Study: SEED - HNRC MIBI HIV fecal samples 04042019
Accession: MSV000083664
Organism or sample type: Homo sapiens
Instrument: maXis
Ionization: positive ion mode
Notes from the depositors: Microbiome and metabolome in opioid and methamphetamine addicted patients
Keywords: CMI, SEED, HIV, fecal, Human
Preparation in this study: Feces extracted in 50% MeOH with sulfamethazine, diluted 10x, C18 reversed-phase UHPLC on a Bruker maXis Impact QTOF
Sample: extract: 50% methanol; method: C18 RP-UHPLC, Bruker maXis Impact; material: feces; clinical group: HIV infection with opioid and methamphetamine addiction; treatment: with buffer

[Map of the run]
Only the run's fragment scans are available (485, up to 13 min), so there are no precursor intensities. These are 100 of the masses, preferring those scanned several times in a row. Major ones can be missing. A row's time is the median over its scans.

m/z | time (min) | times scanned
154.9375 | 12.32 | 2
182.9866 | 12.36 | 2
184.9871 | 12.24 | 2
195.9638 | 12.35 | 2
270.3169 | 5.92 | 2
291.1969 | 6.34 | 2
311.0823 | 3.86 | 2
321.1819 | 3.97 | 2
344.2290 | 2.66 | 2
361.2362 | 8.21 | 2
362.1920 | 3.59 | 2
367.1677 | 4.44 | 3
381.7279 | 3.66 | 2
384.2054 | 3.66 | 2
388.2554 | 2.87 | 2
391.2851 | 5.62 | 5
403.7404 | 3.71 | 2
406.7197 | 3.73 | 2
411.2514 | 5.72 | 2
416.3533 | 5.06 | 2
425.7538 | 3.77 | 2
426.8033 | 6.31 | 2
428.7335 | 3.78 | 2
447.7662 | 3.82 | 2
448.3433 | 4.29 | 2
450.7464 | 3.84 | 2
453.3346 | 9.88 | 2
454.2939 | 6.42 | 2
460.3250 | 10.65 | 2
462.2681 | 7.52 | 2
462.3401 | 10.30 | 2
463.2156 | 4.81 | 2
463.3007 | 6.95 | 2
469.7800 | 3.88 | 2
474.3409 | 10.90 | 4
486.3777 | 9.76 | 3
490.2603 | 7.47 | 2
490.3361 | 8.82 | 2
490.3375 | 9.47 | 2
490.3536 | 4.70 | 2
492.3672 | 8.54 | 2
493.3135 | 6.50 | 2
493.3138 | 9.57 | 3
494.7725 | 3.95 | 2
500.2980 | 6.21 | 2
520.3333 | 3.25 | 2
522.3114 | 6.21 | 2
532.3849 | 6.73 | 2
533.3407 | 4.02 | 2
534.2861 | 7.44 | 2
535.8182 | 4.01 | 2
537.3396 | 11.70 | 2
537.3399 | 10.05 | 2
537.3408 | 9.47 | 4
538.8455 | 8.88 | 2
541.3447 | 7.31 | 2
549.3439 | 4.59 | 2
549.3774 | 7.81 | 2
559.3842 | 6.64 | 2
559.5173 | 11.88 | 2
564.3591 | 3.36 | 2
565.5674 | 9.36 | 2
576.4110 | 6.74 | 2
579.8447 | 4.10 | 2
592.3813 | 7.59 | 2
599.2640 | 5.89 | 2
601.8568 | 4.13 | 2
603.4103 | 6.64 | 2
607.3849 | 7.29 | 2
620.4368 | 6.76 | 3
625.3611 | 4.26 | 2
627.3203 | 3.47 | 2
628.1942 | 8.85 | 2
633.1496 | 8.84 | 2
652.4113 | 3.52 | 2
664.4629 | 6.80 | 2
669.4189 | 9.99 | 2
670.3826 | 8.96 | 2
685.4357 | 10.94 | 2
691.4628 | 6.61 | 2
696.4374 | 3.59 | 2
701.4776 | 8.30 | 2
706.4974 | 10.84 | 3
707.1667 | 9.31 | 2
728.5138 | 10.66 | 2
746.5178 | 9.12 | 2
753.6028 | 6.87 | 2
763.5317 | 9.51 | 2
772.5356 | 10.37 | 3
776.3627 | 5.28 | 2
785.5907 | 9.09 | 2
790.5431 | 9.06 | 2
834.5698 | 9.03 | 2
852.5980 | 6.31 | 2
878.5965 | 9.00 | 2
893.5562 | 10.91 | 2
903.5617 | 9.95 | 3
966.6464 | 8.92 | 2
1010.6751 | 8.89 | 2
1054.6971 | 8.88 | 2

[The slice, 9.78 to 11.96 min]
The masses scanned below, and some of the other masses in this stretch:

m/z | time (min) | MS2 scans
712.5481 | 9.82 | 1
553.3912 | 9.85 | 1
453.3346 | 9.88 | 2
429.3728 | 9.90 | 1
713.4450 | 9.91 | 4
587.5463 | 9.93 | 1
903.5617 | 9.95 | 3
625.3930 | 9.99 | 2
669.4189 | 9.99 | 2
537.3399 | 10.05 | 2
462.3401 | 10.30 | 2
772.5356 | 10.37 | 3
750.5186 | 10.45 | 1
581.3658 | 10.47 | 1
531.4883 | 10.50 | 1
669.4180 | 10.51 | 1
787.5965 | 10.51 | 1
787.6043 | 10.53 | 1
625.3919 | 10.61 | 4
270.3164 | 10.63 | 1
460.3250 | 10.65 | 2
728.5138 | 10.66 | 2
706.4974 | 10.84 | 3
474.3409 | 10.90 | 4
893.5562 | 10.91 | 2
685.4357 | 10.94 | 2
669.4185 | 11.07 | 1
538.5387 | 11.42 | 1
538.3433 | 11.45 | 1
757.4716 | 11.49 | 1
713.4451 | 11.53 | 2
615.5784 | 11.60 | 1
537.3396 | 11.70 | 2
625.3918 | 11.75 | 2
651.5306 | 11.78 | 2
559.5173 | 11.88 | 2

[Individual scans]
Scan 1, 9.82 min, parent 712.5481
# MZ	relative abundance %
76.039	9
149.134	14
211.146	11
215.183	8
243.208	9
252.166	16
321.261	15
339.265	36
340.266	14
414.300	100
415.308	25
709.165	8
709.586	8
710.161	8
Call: C44H74NO6+; most likely C44H73NO6 as [M+H]+. No structure assigned. This scan alone may not settle the call.
Ranked candidates for C44H73NO6 [M+H]+: CCCCCC=CCC=CCCCCCCCC(=O)OC1CCC2(C)C(CCC3C2CC(O)C2(C)C(C(C)CCC(=O)NCC(=O)O)CCC32)C1 (0.39) | not listed (0.61)
Annotated peaks: 76.039 C2H6NO2+ | 149.134 C11H17+ | 321.261 C24H33+ | 415.308 C23H43O6+

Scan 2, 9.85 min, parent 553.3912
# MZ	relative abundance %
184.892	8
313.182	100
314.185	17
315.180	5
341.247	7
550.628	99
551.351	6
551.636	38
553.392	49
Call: Ion formula probably C30H58NaO5S+. This scan alone may not settle the call. Some main peaks are unassigned, so the spectrum may be mixed.

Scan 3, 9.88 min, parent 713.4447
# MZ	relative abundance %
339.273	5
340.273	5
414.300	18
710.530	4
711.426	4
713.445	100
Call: C36H66NaO12+; most likely C36H66O12 as [M+Na]+. No structure assigned. Another ion of the same compound would help confirm this.
Annotated peaks: 339.273 C24H35O+ | 713.445 C36H66NaO12+ (precursor)

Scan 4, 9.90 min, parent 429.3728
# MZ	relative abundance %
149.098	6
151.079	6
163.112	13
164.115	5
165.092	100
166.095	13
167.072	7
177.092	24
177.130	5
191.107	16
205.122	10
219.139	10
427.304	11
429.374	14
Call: Composition C29H49O2+; not identified further. This scan alone may not settle the call.
Annotated peaks: 149.098 C10H13O+ | 163.112 C11H15O+ | 165.092 C10H13O2+ | 177.092 C11H13O2+ | 177.130 C12H17O+ | 191.107 C12H15O2+ | 219.139 C14H19O2+ | 429.374 C29H49O2+ (precursor)

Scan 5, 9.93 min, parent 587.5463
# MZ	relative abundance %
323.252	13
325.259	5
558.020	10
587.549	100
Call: Ion formula probably C36H72N2NaO2+. Another ion of the same compound would help confirm this.

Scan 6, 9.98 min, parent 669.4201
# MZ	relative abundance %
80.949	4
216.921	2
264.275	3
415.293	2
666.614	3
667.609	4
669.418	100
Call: Composition C34H62NaO11+; not identified further. Another ion of the same compound would help confirm this.

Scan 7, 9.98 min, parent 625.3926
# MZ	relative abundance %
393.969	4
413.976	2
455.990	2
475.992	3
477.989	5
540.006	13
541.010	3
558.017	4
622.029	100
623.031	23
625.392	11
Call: Composition C32H58NaO10+; not identified further. Another ion of the same compound would help confirm this. Some main peaks are unassigned, so the spectrum may be mixed.

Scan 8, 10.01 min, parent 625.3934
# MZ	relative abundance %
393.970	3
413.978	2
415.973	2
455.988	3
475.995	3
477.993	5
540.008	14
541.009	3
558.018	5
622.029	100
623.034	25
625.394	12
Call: Ion formula probably C32H58NaO10+. Another ion of the same compound would help confirm this. Some main peaks are unassigned, so the spectrum may be mixed.

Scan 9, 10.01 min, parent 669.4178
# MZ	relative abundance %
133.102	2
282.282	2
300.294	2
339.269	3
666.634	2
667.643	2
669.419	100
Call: Ion formula probably C34H62NaO11+. Another ion of the same compound would help confirm this.

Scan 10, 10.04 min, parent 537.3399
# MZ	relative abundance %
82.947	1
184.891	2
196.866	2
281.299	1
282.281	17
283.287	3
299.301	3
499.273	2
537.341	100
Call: Ion formula probably C28H50NaO8+. Another ion of the same compound would help confirm this.

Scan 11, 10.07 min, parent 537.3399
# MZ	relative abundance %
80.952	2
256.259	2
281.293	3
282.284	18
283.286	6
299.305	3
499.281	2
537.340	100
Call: Ion formula probably C28H50NaO8+. Another ion of the same compound would help confirm this.

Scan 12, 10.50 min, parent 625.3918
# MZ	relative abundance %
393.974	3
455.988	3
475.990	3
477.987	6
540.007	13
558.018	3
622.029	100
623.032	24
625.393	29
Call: Ion formula probably C32H58NaO10+. Another ion of the same compound would help confirm this. Some main peaks are unassigned, so the spectrum may be mixed.

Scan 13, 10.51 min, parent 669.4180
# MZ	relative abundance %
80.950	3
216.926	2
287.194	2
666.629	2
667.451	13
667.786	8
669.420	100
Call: Ion formula probably C34H62NaO11+. Another ion of the same compound would help confirm this.

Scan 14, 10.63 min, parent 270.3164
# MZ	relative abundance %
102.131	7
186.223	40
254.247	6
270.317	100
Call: Composition C18H40N+; not identified further. Class: Organonitrogen compounds.
Annotated peaks: 186.223 C12H28N+ loss of C6H12 | 270.317 C18H40N+ (precursor)

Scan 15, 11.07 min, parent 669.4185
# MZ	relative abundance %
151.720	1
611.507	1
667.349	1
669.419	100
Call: Ion formula probably C34H62NaO11+. Another ion of the same compound would help confirm this.

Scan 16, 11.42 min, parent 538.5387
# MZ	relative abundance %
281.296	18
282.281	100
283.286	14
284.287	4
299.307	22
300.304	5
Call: Ion formula probably C34H69N2O2+. What was isolated is the M+1 isotope of that ion.

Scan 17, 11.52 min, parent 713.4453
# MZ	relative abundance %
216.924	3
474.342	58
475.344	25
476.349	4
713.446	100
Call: Ion formula probably C36H66NaO12+. Another ion of the same compound would help confirm this.

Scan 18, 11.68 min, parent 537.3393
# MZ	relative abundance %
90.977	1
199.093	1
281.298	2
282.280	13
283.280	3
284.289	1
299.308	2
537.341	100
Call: Ion formula probably C28H50NaO8+. Another ion of the same compound would help confirm this.

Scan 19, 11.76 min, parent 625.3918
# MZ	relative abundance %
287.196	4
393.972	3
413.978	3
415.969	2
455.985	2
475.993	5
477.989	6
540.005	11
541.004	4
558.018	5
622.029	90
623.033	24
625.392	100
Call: Ion formula probably C32H58NaO10+. Another ion of the same compound would help confirm this. Some main peaks are unassigned, so the spectrum may be mixed.

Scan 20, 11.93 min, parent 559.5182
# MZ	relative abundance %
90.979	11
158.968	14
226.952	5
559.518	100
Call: Reads as inorganic or metal-containing ion. This scan alone may not settle the call.

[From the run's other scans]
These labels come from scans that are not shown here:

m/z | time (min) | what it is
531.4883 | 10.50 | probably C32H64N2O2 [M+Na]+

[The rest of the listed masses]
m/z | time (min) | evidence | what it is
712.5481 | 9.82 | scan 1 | probably C44H73NO6 [M+H]+
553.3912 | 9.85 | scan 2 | tentatively C30H58NaO5S+ (the spectrum may be mixed)
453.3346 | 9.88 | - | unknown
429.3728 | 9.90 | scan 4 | probably C29H49O2+
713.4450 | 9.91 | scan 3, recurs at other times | probably C36H66O12 [M+Na]+ (perhaps background, or a peak's tail)
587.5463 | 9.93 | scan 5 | tentatively C36H72N2NaO2+
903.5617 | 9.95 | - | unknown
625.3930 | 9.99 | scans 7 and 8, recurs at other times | probably C32H58NaO10+ (the spectrum may be mixed) (perhaps background, or a peak's tail)
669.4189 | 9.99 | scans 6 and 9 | probably C34H62NaO11+
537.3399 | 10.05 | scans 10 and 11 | tentatively C28H50NaO8+
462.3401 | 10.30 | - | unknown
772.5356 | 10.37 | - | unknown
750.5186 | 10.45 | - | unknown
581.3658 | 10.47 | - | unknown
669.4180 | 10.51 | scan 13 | tentatively C34H62NaO11+
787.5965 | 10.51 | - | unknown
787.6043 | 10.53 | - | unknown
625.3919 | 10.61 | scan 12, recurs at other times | tentatively C32H58NaO10+ (the spectrum may be mixed) (perhaps background, or a peak's tail)
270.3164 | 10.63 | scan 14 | C18H40N+
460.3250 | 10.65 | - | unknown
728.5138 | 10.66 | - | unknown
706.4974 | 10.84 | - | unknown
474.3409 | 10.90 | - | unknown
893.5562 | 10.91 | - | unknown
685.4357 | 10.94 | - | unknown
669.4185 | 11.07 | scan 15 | tentatively C34H62NaO11+
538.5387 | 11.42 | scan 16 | perhaps an isotope peak of C34H69N2O2+
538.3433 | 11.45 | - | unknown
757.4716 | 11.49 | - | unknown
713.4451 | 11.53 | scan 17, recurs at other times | tentatively C36H66NaO12+ (perhaps background, or a peak's tail)
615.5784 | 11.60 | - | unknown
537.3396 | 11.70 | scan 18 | tentatively C28H50NaO8+
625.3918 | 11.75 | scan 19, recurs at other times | tentatively C32H58NaO10+ (the spectrum may be mixed) (perhaps background, or a peak's tail)
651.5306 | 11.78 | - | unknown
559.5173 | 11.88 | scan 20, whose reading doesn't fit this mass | unknown